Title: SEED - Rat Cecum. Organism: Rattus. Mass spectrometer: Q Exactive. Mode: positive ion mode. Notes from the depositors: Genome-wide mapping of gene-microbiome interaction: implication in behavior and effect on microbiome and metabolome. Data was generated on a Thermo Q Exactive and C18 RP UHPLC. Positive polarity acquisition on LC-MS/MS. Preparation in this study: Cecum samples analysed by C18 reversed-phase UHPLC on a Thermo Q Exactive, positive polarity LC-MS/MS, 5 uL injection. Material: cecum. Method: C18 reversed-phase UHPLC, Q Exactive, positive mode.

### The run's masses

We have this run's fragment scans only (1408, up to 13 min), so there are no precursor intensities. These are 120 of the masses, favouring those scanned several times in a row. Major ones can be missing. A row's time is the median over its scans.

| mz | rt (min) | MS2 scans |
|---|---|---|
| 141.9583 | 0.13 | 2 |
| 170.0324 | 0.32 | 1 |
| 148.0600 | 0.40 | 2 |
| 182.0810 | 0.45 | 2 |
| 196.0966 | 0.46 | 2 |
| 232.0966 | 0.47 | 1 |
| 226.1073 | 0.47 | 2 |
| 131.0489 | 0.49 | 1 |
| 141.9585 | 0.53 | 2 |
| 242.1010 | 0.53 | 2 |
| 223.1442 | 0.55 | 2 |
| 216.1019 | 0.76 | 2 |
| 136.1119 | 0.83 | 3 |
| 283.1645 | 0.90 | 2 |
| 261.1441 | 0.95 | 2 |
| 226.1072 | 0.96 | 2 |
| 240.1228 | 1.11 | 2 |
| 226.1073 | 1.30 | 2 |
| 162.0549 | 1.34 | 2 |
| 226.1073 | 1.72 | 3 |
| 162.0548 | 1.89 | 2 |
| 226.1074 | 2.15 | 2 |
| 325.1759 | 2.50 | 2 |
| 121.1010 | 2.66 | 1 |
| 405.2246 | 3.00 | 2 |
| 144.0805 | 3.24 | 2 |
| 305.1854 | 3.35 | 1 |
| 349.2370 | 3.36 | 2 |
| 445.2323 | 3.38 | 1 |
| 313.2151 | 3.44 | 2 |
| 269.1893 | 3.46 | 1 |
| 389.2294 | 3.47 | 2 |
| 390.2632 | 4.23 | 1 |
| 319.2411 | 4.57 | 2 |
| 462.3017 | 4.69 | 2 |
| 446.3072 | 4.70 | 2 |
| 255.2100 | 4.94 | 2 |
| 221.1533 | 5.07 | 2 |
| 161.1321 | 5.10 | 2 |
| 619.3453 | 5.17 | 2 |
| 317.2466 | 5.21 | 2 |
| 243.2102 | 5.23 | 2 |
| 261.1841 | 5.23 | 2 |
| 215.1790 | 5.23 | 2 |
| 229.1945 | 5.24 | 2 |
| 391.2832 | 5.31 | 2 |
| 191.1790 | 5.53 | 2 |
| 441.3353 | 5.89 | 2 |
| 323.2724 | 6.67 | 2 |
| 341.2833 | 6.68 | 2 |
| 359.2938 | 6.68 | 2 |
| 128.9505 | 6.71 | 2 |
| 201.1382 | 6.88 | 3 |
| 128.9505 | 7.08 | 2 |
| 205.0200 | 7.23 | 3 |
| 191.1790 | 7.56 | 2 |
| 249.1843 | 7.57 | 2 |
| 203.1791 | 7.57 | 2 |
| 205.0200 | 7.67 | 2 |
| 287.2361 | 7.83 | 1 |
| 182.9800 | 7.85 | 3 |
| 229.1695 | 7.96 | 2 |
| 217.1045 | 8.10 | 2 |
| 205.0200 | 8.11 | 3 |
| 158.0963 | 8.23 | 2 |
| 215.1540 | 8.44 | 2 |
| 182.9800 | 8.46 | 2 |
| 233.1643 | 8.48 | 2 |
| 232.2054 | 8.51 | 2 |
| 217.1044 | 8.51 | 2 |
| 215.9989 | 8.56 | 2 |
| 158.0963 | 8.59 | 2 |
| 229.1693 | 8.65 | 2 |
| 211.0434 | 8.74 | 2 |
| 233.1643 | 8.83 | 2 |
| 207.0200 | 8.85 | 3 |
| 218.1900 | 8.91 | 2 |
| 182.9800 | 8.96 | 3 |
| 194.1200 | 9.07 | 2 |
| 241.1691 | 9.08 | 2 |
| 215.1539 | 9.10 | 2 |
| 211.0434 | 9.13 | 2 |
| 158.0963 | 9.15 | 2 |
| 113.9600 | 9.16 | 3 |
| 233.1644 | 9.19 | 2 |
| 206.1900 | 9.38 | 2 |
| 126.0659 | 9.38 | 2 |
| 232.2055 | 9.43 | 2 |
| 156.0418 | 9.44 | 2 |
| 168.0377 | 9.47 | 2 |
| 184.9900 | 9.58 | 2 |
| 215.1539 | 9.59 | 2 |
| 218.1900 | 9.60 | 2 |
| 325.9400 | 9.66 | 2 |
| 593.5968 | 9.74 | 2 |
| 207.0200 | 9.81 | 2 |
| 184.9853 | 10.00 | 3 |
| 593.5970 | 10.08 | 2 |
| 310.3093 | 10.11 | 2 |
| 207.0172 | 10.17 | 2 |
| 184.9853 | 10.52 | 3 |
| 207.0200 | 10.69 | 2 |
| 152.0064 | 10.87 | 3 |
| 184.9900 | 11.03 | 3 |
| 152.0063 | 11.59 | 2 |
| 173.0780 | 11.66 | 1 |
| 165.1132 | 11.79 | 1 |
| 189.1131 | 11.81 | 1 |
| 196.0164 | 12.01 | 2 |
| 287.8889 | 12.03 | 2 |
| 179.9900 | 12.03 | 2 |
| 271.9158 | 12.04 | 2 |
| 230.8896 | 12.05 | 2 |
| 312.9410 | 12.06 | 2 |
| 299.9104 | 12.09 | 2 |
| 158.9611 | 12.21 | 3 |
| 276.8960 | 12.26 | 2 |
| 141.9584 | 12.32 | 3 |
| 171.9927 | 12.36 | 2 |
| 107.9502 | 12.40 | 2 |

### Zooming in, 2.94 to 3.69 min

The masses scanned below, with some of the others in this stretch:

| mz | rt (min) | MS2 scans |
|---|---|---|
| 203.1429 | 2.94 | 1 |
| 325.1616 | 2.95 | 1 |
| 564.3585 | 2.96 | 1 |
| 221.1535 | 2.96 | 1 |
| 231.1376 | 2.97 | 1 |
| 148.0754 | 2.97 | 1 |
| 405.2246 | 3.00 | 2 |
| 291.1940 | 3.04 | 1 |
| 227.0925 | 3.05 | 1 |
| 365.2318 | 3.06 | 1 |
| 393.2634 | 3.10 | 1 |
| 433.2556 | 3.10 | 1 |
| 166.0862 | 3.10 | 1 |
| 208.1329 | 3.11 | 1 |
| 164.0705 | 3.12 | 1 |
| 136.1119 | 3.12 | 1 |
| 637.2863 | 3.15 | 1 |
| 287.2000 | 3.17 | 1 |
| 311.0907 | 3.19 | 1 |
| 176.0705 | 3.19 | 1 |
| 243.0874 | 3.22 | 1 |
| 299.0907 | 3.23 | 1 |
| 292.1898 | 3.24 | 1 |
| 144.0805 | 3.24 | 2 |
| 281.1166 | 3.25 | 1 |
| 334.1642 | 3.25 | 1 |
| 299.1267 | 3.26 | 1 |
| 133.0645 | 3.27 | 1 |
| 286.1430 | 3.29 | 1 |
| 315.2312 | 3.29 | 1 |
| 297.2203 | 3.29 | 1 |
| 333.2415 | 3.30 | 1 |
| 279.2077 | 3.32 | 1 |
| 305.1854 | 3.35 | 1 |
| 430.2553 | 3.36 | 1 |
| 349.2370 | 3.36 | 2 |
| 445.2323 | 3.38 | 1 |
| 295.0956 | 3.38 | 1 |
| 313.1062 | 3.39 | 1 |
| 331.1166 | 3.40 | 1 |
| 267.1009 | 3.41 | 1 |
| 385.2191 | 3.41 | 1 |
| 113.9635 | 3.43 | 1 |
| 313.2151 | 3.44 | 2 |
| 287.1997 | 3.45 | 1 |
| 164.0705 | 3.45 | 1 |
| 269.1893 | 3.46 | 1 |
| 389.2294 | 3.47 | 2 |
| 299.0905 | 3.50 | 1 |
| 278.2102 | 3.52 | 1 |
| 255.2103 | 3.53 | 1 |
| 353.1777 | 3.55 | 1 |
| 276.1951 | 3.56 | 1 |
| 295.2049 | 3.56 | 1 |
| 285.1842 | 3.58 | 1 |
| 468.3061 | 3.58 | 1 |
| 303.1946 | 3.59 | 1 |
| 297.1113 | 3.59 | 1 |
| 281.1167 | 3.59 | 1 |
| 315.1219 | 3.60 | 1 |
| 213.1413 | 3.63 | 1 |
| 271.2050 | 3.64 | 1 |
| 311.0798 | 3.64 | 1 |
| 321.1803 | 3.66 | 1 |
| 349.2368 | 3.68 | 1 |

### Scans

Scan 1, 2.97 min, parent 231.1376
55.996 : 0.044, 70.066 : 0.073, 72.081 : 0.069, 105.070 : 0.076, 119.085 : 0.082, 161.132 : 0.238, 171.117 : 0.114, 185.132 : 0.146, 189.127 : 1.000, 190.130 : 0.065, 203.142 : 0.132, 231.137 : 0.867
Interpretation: The ion is C15H19O2+. (p = 1.00).
Fragment ions:
- m/z 231.137 C15H19O2+ precursor
- m/z 203.142 C14H19O+ (loss of CO)
- m/z 189.127 C13H17O+ (loss of C2H2O)
- m/z 185.132 C14H17+ (loss of CH2O2)
- m/z 171.117 C13H15+ (loss of C2H4O2)
- m/z 161.132 C12H17+ (loss of C3H2O2)
- m/z 119.085 C9H11+
- m/z 105.070 C8H9+

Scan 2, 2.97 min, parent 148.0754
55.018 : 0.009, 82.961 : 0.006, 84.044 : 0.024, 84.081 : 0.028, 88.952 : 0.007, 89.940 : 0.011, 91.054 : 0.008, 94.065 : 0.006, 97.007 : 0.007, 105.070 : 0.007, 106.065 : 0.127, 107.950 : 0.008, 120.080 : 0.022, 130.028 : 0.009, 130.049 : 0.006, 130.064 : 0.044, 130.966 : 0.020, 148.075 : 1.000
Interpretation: The ion is C9H10NO+. (p = 1.00).
Fragment ions:
- m/z 148.075 C9H10NO+ precursor
- m/z 130.064 C9H8N+ (loss of H2O)
- m/z 120.080 C8H10N+ (loss of CO)
- m/z 106.065 C7H8N+ (loss of C2H2O)
- m/z 105.070 C8H9+ (loss of HNCO)
- m/z 94.065 C6H8N+ (loss of C3H2O)
- m/z 91.054 C7H7+ (loss of C2H3NO)
- m/z 84.044 C4H6NO+ (loss of C5H4)
- m/z 55.018 C3H3O+ (loss of C6H7N)
Structure candidates for C9H9NO [M+H]+, most likely first:
- 0.38 O=C1CCc2ccccc2N1
- 0.05 2,3-dihydro-1H-quinolin-4-one, O=C1CCNc2ccccc21
- 0.57 none of these

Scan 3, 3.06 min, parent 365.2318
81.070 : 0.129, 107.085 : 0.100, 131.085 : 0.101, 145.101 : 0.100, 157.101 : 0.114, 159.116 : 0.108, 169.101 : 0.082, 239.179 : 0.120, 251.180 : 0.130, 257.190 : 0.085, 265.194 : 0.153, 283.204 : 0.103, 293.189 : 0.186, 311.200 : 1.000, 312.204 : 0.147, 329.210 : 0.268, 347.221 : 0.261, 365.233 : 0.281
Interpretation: Level 3: related to the [M+H]+ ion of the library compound, CC(CCC(=O)O)C1CCC2C3C(=O)C(O)C4CC(O)CCC4(C)C3CCC12C, with -C3H6 (-42.0470 Da). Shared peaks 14, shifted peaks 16. Formula C21H32O5, [M+H]+. Treat the relationship as a lead only.
Fragment ions:
- m/z 365.233 C21H33O5+ precursor
- m/z 347.221 C21H31O4+ (loss of H2O)
- m/z 329.210 C21H29O3+ (loss of 2 H2O)
- m/z 311.200 C21H27O2+ (loss of 3 H2O)
- m/z 293.189 C21H25O+
- m/z 265.194 C20H25+
- m/z 251.180 C19H23+
- m/z 239.179 C18H23+
- m/z 169.101 C13H13+
- m/z 159.116 C12H15+
- m/z 157.101 C12H13+
- m/z 145.101 C11H13+
- m/z 131.085 C10H11+
- m/z 107.085 C8H11+
- m/z 81.070 C6H9+

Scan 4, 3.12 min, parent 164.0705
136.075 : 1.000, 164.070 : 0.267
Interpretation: The ion is C9H10NO2+. (p = 0.99).
Fragment ions:
- m/z 164.070 C9H10NO2+ precursor
- m/z 136.075 C8H10NO+ (loss of CO)

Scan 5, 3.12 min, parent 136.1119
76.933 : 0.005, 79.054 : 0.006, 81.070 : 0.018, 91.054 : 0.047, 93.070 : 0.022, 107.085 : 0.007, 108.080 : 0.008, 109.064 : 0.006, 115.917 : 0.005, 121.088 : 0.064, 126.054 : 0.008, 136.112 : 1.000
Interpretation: The ion is C9H14N+. (p = 1.00).
Fragment ions:
- m/z 136.112 C9H14N+ precursor
- m/z 121.088 C8H11N+•
- m/z 108.080 C7H10N+ (loss of C2H4)
- m/z 107.085 C8H11+ (loss of CH3N)
- m/z 93.070 C7H9+ (loss of C2H5N)
- m/z 91.054 C7H7+ (loss of C2H7N)
- m/z 81.070 C6H9+ (loss of C3H5N)
- m/z 79.054 C6H7+ (loss of C3H7N)

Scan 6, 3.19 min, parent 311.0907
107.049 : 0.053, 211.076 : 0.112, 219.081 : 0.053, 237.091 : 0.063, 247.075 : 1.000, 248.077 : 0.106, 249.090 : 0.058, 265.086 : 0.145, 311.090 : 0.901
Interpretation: Likely formula C18H14O5 ([M+H]+, ion C18H15O5+). (p = 0.97).
Fragment ions:
- m/z 311.090 C18H15O5+ precursor
- m/z 265.086 C17H13O3+ (loss of CH2O2)
- m/z 249.090 C17H13O2+ (loss of CH2O3)
- m/z 247.075 C17H11O2+ (loss of CH2O2 + H2O)
- m/z 237.091 C16H13O2+ (loss of C2H2O3)
- m/z 211.076 C14H11O2+
- m/z 107.049 C7H7O+

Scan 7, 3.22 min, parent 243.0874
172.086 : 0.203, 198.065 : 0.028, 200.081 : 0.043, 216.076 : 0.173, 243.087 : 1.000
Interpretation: C12H10N4O2, seen as [M+H]+. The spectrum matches lumichrome, Cc1cc2nc3[nH]c(=O)[nH]c(=O)c3nc2cc1C (MSI level 2).
Fragment ions:
- m/z 243.087 C12H11N4O2+ precursor
- m/z 216.076 C11H10N3O2+ (loss of HCN)
- m/z 200.081 C11H10N3O+ (loss of HNCO)
- m/z 198.065 C11H8N3O+ (loss of CH3NO)
- m/z 172.086 C10H10N3+ (loss of C2HNO2)

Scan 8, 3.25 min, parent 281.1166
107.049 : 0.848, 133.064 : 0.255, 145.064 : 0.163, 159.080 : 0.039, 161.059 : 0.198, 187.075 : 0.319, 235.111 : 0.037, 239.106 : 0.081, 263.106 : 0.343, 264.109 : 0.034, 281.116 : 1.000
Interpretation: The ion is C18H17O3+. (p = 1.00).
Fragment ions:
- m/z 281.116 C18H17O3+ precursor
- m/z 263.106 C18H15O2+ (loss of H2O)
- m/z 239.106 C16H15O2+ (loss of C2H2O)
- m/z 235.111 C17H15O+ (loss of CH2O2)
- m/z 187.075 C12H11O2+ (loss of C6H6O)
- m/z 161.059 C10H9O2+
- m/z 159.080 C11H11O+
- m/z 145.064 C10H9O+
- m/z 133.064 C9H9O+
- m/z 107.049 C7H7O+

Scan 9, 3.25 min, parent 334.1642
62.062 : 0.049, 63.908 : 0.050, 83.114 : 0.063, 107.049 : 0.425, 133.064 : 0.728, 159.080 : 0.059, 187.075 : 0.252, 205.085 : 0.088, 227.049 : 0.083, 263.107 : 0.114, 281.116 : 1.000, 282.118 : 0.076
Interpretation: Likely formula C18H20O5 ([M+NH4]+, ion C18H24NO5+). (p = 0.96).
Fragment ions:
- m/z 281.116 C18H17O3+ (loss of 2 H2O + NH3)
- m/z 263.107 C18H15O2+
- m/z 205.085 C12H13O3+
- m/z 187.075 C12H11O2+
- m/z 159.080 C11H11O+
- m/z 133.064 C9H9O+
- m/z 107.049 C7H7O+

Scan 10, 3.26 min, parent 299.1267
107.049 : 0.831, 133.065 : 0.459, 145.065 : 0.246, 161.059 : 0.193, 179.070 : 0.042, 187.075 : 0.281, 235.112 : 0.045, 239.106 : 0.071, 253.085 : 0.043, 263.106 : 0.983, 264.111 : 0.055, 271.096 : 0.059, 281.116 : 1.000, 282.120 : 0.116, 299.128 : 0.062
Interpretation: [M+H]+, C18H18O4, C1(Cc2cccc(O)c2)C(=O)OCC1Cc1cccc(O)c1, Enterolactone [level 2].
Fragment ions:
- m/z 299.128 C18H19O4+ precursor
- m/z 281.116 C18H17O3+ (loss of H2O)
- m/z 263.106 C18H15O2+ (loss of 2 H2O)
- m/z 239.106 C16H15O2+ (loss of C2H4O2)
- m/z 235.112 C17H15O+ (loss of CH2O2 + H2O)
- m/z 187.075 C12H11O2+
- m/z 179.070 C10H11O3+
- m/z 161.059 C10H9O2+
- m/z 145.065 C10H9O+
- m/z 133.065 C9H9O+
- m/z 107.049 C7H7O+ from *Cc1cccc(O)c1

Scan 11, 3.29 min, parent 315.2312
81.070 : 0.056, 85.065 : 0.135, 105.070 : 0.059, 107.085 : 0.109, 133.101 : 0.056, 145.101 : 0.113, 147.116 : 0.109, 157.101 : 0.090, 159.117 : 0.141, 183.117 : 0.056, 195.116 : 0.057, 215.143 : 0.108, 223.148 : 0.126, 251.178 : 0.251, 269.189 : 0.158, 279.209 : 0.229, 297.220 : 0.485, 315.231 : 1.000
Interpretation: The ion is C21H31O2+. (p = 1.00). Likely class: Steroids and steroid derivatives.
Fragment ions:
- m/z 315.231 C21H31O2+ precursor
- m/z 297.220 C21H29O+ (loss of H2O)
- m/z 269.189 C19H25O+ (loss of C2H6O)
- m/z 251.178 C19H23+
- m/z 215.143 C15H19O+
- m/z 183.117 C14H15+
- m/z 159.117 C12H15+
- m/z 157.101 C12H13+
- m/z 147.116 C11H15+
- m/z 145.101 C11H13+
- m/z 133.101 C10H13+
- m/z 107.085 C8H11+
- m/z 105.070 C8H9+
- m/z 85.065 C5H9O+
- m/z 81.070 C6H9+
Structure candidates, most likely first:
- 0.23 7-Dehydropregnenolone, CC(=O)C1CCC2C3=CC=C4CC(O)CCC4(C)C3CCC12C as [M+H]+
- 0.14 Alfaxalone, CC(=O)C1CCC2C3CCC4CC(O)CCC4(C)C3C(=O)CC12C as [M+H-H2O]+
- 0.03 7alpha-hydroxypregnenolone, CC(=O)C1CCC2C3C(O)C=C4CC(O)CCC4(C)C3CCC12C as [M+H-H2O]+
- 0.60 none of these

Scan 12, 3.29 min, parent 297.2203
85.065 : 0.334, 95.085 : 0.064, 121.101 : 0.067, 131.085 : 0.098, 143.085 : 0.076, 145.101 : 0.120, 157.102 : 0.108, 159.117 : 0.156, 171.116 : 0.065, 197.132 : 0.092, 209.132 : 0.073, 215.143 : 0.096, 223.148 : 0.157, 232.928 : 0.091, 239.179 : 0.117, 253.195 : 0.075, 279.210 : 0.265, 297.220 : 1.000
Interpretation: The ion is C21H29O+. (p = 0.96).
Fragment ions:
- m/z 297.220 C21H29O+ precursor
- m/z 279.210 C21H27+ (loss of H2O)
- m/z 253.195 C19H25+ (loss of C2H4O)
- m/z 239.179 C18H23+ (loss of C3H6O)
- m/z 223.148 C17H19+ (loss of C4H10O)
- m/z 215.143 C15H19O+ (loss of C6H10)
- m/z 209.132 C16H17+ (loss of C5H12O)
- m/z 197.132 C15H17+
- m/z 171.116 C13H15+
- m/z 159.117 C12H15+
- m/z 157.102 C12H13+
- m/z 145.101 C11H13+
- m/z 143.085 C11H11+
- m/z 131.085 C10H11+
- m/z 121.101 C9H13+
- m/z 95.085 C7H11+
- m/z 85.065 C5H9O+

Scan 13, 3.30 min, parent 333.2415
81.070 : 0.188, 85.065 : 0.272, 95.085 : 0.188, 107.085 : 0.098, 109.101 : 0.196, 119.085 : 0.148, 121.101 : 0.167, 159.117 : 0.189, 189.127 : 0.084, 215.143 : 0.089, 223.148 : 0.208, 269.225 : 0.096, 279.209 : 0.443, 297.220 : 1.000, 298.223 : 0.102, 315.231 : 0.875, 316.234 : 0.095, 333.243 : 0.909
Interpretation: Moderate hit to Alfaxalone, CC(=O)C1CCC2C3CCC4CC(O)CCC4(C)C3C(=O)CC12C; C21H32O3 as [M+H]+. The formula is firmer than the structure.
Fragment ions:
- m/z 333.243 C21H33O3+ precursor
- m/z 315.231 C21H31O2+ (loss of H2O)
- m/z 297.220 C21H29O+ (loss of 2 H2O)
- m/z 279.209 C21H27+ (loss of 3 H2O)
- m/z 215.143 C15H19O+
- m/z 159.117 C12H15+
- m/z 121.101 C9H13+
- m/z 119.085 C9H11+
- m/z 109.101 C8H13+
- m/z 107.085 C8H11+
- m/z 95.085 C7H11+
- m/z 85.065 C5H9O+
- m/z 81.070 C6H9+

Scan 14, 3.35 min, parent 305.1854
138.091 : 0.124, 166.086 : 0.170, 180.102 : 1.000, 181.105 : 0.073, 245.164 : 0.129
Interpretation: The ion is C17H25N2O3+. (p = 0.98).
Fragment ions:
- m/z 245.164 C15H21N2O+ (loss of C2H4O2)
- m/z 180.102 C10H14NO2+
- m/z 166.086 C9H12NO2+
- m/z 138.091 C8H12NO+

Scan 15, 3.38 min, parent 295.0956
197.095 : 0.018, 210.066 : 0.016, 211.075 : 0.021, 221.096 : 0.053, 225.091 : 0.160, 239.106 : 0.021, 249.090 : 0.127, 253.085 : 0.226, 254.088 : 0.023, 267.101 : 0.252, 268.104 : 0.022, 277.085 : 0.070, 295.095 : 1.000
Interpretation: The ion is C18H15O4+. (p = 1.00).
Fragment ions:
- m/z 295.095 C18H15O4+ precursor
- m/z 277.085 C18H13O3+ (loss of H2O)
- m/z 267.101 C17H15O3+ (loss of CO)
- m/z 253.085 C16H13O3+ (loss of C2H2O)
- m/z 249.090 C17H13O2+ (loss of CH2O2)
- m/z 239.106 C16H15O2+ (loss of C2O2)
- m/z 225.091 C15H13O2+ (loss of C3H2O2)
- m/z 221.096 C16H13O+ (loss of C2H2O3)
- m/z 211.075 C14H11O2+ (loss of C4H4O2)
- m/z 197.095 C14H13O+ (loss of C4H2O3)

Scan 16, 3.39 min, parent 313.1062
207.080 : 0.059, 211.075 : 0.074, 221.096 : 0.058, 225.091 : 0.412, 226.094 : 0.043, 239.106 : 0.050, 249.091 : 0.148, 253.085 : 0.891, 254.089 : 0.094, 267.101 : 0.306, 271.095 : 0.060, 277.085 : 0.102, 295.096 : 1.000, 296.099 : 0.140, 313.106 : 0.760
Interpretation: Likely formula C18H16O5 ([M+H]+, ion C18H17O5+). (p = 0.90).
Fragment ions:
- m/z 313.106 C18H17O5+ precursor
- m/z 295.096 C18H15O4+ (loss of H2O)
- m/z 277.085 C18H13O3+ (loss of 2 H2O)
- m/z 271.095 C16H15O4+ (loss of C2H2O)
- m/z 267.101 C17H15O3+ (loss of CH2O2)
- m/z 253.085 C16H13O3+ (loss of C2H4O2)
- m/z 249.091 C17H13O2+ (loss of CH2O2 + H2O)
- m/z 239.106 C16H15O2+ (loss of C2H2O3)
- m/z 225.091 C15H13O2+ (loss of C3H4O3)
- m/z 221.096 C16H13O+ (loss of C2H4O4)
- m/z 211.075 C14H11O2+
- m/z 207.080 C15H11O+

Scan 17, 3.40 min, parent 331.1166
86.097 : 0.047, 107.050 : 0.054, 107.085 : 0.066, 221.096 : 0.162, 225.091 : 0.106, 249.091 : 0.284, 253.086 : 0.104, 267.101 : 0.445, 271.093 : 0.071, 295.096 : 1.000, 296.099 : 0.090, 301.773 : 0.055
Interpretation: Likely formula C18H18O6 ([M+H]+, ion C18H19O6+). (p = 0.90).
Fragment ions:
- m/z 295.096 C18H15O4+ (loss of 2 H2O)
- m/z 267.101 C17H15O3+ (loss of CH2O2 + H2O)
- m/z 253.086 C16H13O3+ (loss of C2H6O3)
- m/z 249.091 C17H13O2+
- m/z 225.091 C15H13O2+
- m/z 221.096 C16H13O+
- m/z 107.085 C8H11+
Structure candidates for C18H18O6 [M+H]+, most likely first:
- 0.26 O=C(O)CCc1ccc(O)c(-c2cc(CCC(=O)O)ccc2O)c1
- 0.08 O=C(O)CCc1ccc(Oc2cc(CCC(=O)O)ccc2O)cc1
- 0.66 none of these

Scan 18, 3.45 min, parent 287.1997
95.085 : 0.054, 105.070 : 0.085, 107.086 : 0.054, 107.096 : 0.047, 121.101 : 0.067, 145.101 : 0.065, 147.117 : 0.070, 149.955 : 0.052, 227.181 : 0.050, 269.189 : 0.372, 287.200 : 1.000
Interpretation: Likely formula C19H26O2 ([M+H]+, ion C19H27O2+). (p = 0.79). Likely class: Steroids and steroid derivatives.
Fragment ions:
- m/z 287.200 C19H27O2+ precursor
- m/z 269.189 C19H25O+ (loss of H2O)
- m/z 147.117 C11H15+
- m/z 145.101 C11H13+
- m/z 121.101 C9H13+
- m/z 107.086 C8H11+
- m/z 105.070 C8H9+
- m/z 95.085 C7H11+
Structure candidates, most likely first:
- 0.05 1 androstenedione, CC12CCC3C(CCC4CC(=O)C=CC43C)C1CCC2=O as [M+H]+
- 0.05 11-Ketoandrosterone, CC12CC(=O)C3C(CCC4CC(O)CCC43C)C1CCC2=O as [M+H-H2O]+
- 0.90 none of these

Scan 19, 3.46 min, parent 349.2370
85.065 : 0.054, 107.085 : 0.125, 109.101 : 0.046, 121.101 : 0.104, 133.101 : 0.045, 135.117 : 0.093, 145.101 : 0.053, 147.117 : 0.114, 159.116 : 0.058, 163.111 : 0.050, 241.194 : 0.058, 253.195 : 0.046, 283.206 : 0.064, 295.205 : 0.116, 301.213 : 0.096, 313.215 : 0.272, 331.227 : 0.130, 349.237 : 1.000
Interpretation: Tentatively Alfadolone, CC12CC(=O)C3C(CCC4CC(O)CCC43C)C1CCC2C(=O)CO or a related isomer (C21H32O4, [M+H]+). (p = 0.65).
Fragment ions:
- m/z 349.237 C21H33O4+ precursor
- m/z 331.227 C21H31O3+ (loss of H2O)
- m/z 313.215 C21H29O2+ (loss of 2 H2O)
- m/z 295.205 C21H27O+ (loss of 3 H2O)
- m/z 283.206 C20H27O+
- m/z 253.195 C19H25+
- m/z 241.194 C18H25+
- m/z 163.111 C11H15O+
- m/z 159.116 C12H15+
- m/z 147.117 C11H15+
- m/z 145.101 C11H13+
- m/z 135.117 C10H15+
- m/z 133.101 C10H13+
- m/z 121.101 C9H13+
- m/z 109.101 C8H13+
- m/z 107.085 C8H11+
- m/z 85.065 C5H9O+
Structure candidates for C21H32O4 [M+H]+, most likely first:
- 0.45 Alfadolone, CC12CC(=O)C3C(CCC4CC(O)CCC43C)C1CCC2C(=O)CO
- 0.20 CC(=O)C1(O)CCC2C3CCC4CC(O)CCC4(C)C3C(=O)CC21C
- 0.07 CC(=O)C1CCC2C3CCC4CC(O)C(O)CC4(C)C3C(=O)CC12C
- 0.28 none of these

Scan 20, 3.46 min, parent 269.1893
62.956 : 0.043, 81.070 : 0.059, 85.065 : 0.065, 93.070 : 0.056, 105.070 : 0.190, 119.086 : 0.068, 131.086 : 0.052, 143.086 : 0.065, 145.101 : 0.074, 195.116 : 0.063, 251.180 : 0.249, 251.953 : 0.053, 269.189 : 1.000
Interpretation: The ion is C19H25O+. (p = 0.99).
Fragment ions:
- m/z 269.189 C19H25O+ precursor
- m/z 251.180 C19H23+ (loss of H2O)
- m/z 195.116 C15H15+ (loss of C4H10O)
- m/z 145.101 C11H13+
- m/z 143.086 C11H11+
- m/z 131.086 C10H11+
- m/z 119.086 C9H11+
- m/z 105.070 C8H9+
- m/z 93.070 C7H9+
- m/z 85.065 C5H9O+
- m/z 81.070 C6H9+

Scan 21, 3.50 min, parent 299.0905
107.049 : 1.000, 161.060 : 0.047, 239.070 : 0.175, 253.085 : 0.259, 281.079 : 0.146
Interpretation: The ion is C17H15O5+. (p = 1.00).
Fragment ions:
- m/z 253.085 C16H13O3+ (loss of CH2O2)
- m/z 239.070 C15H11O3+ (loss of C2H4O2)
- m/z 161.060 C10H9O2+
- m/z 107.049 C7H7O+

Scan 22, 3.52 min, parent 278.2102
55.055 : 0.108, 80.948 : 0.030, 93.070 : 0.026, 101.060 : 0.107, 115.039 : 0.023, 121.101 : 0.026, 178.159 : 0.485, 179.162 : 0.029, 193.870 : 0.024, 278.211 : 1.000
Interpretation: The ion is C17H28NO2+. (p = 1.00).
Fragment ions:
- m/z 278.211 C17H28NO2+ precursor
- m/z 178.159 C12H20N+
- m/z 121.101 C9H13+
- m/z 101.060 C5H9O2+
- m/z 93.070 C7H9+
- m/z 55.055 C4H7+

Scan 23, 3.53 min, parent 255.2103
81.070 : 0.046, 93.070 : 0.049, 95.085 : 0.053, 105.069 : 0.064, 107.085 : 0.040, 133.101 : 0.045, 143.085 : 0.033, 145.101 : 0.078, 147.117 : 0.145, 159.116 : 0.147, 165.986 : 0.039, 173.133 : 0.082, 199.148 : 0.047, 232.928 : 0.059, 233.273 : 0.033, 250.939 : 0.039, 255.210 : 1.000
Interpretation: The ion is C19H27+. (p = 1.00).
Fragment ions:
- m/z 255.210 C19H27+ precursor
- m/z 199.148 C15H19+ (loss of C4H8)
- m/z 173.133 C13H17+ (loss of C6H10)
- m/z 159.116 C12H15+ (loss of C7H12)
- m/z 147.117 C11H15+
- m/z 145.101 C11H13+
- m/z 143.085 C11H11+
- m/z 133.101 C10H13+
- m/z 107.085 C8H11+
- m/z 105.069 C8H9+
- m/z 95.085 C7H11+
- m/z 93.070 C7H9+
- m/z 81.070 C6H9+

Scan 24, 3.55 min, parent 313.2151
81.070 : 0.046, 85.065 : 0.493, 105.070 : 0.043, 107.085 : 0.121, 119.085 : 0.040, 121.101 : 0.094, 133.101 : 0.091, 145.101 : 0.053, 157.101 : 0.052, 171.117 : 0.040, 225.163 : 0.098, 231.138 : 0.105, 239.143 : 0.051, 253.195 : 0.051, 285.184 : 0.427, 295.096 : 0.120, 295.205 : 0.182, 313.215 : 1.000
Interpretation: Appears at about the same time as scan 19, and together they fit one molecule, C21H32O4, as [M+H]+ there and [M+H-2H2O]+ here. That would make the ion C21H29O2+.
Fragment ions:
- m/z 313.215 C21H29O2+ precursor
- m/z 295.205 C21H27O+ (loss of H2O)
- m/z 285.184 C19H25O2+ (loss of C2H4)
- m/z 253.195 C19H25+ (loss of C2H4O2)
- m/z 239.143 C17H19O+ (loss of C4H10O)
- m/z 231.138 C15H19O2+ (loss of C6H10)
- m/z 225.163 C17H21+ (loss of C4H8O2)
- m/z 171.117 C13H15+
- m/z 157.101 C12H13+
- m/z 145.101 C11H13+
- m/z 133.101 C10H13+
- m/z 121.101 C9H13+
- m/z 119.085 C9H11+
- m/z 107.085 C8H11+
- m/z 105.070 C8H9+
- m/z 85.065 C5H9O+
- m/z 81.070 C6H9+

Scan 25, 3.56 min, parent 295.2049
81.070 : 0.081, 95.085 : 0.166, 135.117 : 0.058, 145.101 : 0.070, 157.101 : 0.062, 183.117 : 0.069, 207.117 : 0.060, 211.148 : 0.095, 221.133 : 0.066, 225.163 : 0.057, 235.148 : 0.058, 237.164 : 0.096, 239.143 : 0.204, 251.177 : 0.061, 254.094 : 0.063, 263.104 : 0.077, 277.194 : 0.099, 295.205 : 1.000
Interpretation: The ion is C21H27O+. (p = 0.99).
Fragment ions:
- m/z 295.205 C21H27O+ precursor
- m/z 277.194 C21H25+ (loss of H2O)
- m/z 239.143 C17H19O+ (loss of C4H8)
- m/z 237.164 C18H21+ (loss of C3H6O)
- m/z 235.148 C18H19+ (loss of C3H8O)
- m/z 225.163 C17H21+ (loss of C4H6O)
- m/z 221.133 C17H17+ (loss of C4H10O)
- m/z 211.148 C16H19+ (loss of C5H8O)
- m/z 207.117 C16H15+ (loss of C5H12O)
- m/z 183.117 C14H15+
- m/z 157.101 C12H13+
- m/z 145.101 C11H13+
- m/z 135.117 C10H15+
- m/z 95.085 C7H11+
- m/z 81.070 C6H9+

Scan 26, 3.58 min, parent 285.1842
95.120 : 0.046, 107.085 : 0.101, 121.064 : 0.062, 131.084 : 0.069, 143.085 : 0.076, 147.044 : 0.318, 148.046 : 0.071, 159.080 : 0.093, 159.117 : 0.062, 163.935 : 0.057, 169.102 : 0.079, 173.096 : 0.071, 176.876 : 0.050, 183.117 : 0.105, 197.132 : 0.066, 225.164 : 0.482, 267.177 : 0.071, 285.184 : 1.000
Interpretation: The ion is C19H25O2+. (p = 0.99).
Fragment ions:
- m/z 285.184 C19H25O2+ precursor
- m/z 225.164 C17H21+ (loss of C2H4O2)
- m/z 197.132 C15H17+ (loss of C4H8O2)
- m/z 183.117 C14H15+
- m/z 173.096 C12H13O+
- m/z 169.102 C13H13+
- m/z 159.117 C12H15+
- m/z 159.080 C11H11O+
- m/z 147.044 C9H7O2+
- m/z 143.085 C11H11+
- m/z 131.084 C10H11+
- m/z 121.064 C8H9O+
- m/z 107.085 C8H11+

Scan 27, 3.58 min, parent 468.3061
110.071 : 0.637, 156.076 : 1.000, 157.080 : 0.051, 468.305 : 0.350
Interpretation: Likely formula C24H41N3O6 ([M+H]+, ion C24H42N3O6+). (p = 0.96).
Fragment ions:
- m/z 468.305 C24H42N3O6+ precursor
- m/z 156.076 C6H10N3O2+
- m/z 110.071 C5H8N3+

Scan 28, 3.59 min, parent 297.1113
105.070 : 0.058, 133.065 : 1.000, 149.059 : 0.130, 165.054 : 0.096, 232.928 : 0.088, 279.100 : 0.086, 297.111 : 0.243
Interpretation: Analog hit: Enterolactone | O=C1OCC(Cc2cccc(O)c2)C1Cc1cccc(O)c1 | [M+H-H2O]+ | delta +15.9949 | +O. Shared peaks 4, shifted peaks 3. Ion formula C18H17O4+. Likely change: an extra oxygen (hydroxylated or oxidized form). The scaffold is a hypothesis.
Fragment ions:
- m/z 297.111 C18H17O4+ precursor
- m/z 279.100 C18H15O3+ (loss of H2O)
- m/z 165.054 C9H9O3+
- m/z 149.059 C9H9O2+
- m/z 133.065 C9H9O+
- m/z 105.070 C8H9+

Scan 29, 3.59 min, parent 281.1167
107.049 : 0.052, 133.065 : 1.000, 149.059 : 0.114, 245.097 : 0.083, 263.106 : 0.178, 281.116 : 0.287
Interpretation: The ion is C18H17O3+. (p = 0.98).
Fragment ions:
- m/z 281.116 C18H17O3+ precursor
- m/z 263.106 C18H15O2+ (loss of H2O)
- m/z 149.059 C9H9O2+
- m/z 133.065 C9H9O+
- m/z 107.049 C7H7O+

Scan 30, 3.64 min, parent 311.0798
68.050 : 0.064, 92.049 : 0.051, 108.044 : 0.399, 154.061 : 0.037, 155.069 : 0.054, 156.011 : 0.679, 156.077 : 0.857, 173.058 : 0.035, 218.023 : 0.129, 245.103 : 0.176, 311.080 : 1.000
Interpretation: Putatively Sulfadimethoxine (C12H14N4O4S, [M+H]+): COc1cc(NS(=O)(=O)c2ccc(N)cc2)nc(OC)n1 Alternative with the same formula: Sulfadoxine (COc1ncnc(NS(=O)(=O)c2ccc(N)cc2)c1OC).
Fragment ions:
- m/z 311.080 C12H15N4O4S+ precursor
- m/z 245.103 C12H13N4O2+ (loss of H2O2S)
- m/z 218.023 C6H8N3O4S+ (loss of C6H7N)
- m/z 156.077 C6H10N3O2+
- m/z 156.011 C6H6NO2S+
- m/z 154.061 C6H8N3O2+
- m/z 108.044 C6H6NO+
- m/z 92.049 C6H6N+

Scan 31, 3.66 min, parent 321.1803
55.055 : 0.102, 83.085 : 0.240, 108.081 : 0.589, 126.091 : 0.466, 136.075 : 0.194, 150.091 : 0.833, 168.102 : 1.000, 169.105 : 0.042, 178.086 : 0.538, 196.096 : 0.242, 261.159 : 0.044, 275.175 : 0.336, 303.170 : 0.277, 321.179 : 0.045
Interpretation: Likely formula C17H24N2O4 ([M+H]+, ion C17H25N2O4+). (p = 0.92).
Fragment ions:
- m/z 321.179 C17H25N2O4+ precursor
- m/z 303.170 C17H23N2O3+ (loss of H2O)
- m/z 275.175 C16H23N2O2+ (loss of CH2O2)
- m/z 261.159 C15H21N2O2+ (loss of C2H4O2)
- m/z 196.096 C10H14NO3+
- m/z 178.086 C10H12NO2+
- m/z 168.102 C9H14NO2+
- m/z 150.091 C9H12NO+
- m/z 136.075 C8H10NO+
- m/z 126.091 C7H12NO+
- m/z 108.081 C7H10N+
- m/z 83.085 C6H11+
- m/z 55.055 C4H7+

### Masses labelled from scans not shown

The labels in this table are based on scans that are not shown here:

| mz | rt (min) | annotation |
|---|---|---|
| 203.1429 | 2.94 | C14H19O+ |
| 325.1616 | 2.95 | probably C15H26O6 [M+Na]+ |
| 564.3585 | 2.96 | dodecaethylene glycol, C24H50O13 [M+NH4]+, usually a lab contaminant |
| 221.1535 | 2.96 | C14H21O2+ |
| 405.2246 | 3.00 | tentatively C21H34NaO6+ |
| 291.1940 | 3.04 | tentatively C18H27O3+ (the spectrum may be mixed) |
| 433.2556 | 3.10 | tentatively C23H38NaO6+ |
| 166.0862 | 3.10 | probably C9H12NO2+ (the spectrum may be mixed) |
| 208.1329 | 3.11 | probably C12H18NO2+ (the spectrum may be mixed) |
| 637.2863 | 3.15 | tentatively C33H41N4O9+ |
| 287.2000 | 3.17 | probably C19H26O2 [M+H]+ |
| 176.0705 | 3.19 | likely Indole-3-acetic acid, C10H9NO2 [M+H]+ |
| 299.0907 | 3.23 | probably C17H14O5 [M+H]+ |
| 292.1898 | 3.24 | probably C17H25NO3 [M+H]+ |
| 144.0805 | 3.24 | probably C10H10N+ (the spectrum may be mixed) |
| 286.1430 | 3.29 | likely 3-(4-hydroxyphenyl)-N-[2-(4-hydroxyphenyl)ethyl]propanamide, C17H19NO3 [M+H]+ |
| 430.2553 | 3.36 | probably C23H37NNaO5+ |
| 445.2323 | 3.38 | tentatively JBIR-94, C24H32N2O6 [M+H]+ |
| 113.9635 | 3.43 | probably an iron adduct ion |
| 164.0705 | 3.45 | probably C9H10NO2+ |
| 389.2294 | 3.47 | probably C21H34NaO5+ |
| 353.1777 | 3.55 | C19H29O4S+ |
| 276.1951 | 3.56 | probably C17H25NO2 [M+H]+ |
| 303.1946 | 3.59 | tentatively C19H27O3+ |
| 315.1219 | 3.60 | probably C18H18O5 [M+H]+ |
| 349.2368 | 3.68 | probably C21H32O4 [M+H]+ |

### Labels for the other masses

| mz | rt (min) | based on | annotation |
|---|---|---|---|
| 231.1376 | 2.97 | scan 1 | C15H19O2+ |
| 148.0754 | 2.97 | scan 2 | C9H10NO+ |
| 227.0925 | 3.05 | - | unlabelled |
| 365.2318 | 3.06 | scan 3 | probably C21H32O5 [M+H]+ |
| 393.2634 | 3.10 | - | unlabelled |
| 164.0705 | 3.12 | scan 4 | C9H10NO2+ |
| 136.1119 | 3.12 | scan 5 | C9H14N+ |
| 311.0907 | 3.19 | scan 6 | probably C18H14O5 [M+H]+ |
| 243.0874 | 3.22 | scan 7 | putatively lumichrome, C12H10N4O2 [M+H]+ |
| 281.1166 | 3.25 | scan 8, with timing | probably [M+H-H2O]+ of the molecule that gives 299.1267 (putatively Enterolactone) |
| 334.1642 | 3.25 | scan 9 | probably C18H20O5 [M+NH4]+ |
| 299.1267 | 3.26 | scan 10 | putatively Enterolactone, C18H18O4 [M+H]+ |
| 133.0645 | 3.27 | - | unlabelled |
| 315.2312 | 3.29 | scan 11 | C21H31O2+ |
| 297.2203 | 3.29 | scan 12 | C21H29O+ |
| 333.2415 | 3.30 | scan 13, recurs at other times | tentatively Alfaxalone or an isomer, C21H32O3 [M+H]+ (perhaps background, or a peak's tail) |
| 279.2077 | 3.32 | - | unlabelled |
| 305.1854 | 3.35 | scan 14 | C17H25N2O3+ |
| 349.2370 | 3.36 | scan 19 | tentatively Alfadolone or an isomer, C21H32O4 [M+H]+ |
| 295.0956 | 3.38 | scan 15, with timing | probably [M+H-2H2O]+ of the molecule that gives 331.1166 (C18H18O6) |
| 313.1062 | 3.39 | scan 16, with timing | probably [M+H-H2O]+ of the molecule that gives 331.1166 (C18H18O6) |
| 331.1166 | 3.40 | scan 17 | probably C18H18O6 [M+H]+ |
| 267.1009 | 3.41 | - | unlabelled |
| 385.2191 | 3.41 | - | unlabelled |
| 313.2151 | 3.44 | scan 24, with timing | probably [M+H-2H2O]+ of the molecule that gives 349.2370 (tentatively Alfadolone or an isomer) |
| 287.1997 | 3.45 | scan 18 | probably C19H26O2 [M+H]+ |
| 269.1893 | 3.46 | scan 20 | C19H25O+ |
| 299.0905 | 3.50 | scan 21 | C17H15O5+ |
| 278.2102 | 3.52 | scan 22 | C17H28NO2+ |
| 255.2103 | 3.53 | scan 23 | C19H27+ |
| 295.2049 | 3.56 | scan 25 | C21H27O+ |
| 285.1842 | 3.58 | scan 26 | C19H25O2+ |
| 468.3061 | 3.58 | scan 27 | probably C24H41N3O6 [M+H]+ |
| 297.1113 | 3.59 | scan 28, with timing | probably [M+H-H2O]+ of the molecule that gives 315.1219 (C18H18O5) |
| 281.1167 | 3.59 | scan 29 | C18H17O3+ |
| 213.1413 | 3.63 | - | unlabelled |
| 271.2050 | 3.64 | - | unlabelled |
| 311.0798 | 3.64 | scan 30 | putatively Sulfadimethoxine or an isomer, C12H14N4O4S [M+H]+, often an added standard |
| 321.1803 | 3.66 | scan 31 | probably C17H24N2O4 [M+H]+ |

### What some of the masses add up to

- At 3.26 min, 2 masses probably come from one molecule, putatively Enterolactone (C18H18O4): 299.1267 [M+H]+ and 281.1166 [M+H-H2O]+.
- At 3.36 min, 2 masses probably come from one molecule, tentatively Alfadolone or an isomer (C21H32O4): 349.2370 [M+H]+ and 313.2151 [M+H-2H2O]+.
- At 3.40 min, 3 masses probably come from one molecule, C18H18O6: 331.1166 [M+H]+, 313.1062 [M+H-H2O]+ and 295.0956 [M+H-2H2O]+.
- At 3.60 min, 2 masses probably come from one molecule, C18H18O5: 315.1219 [M+H]+ and 297.1113 [M+H-H2O]+.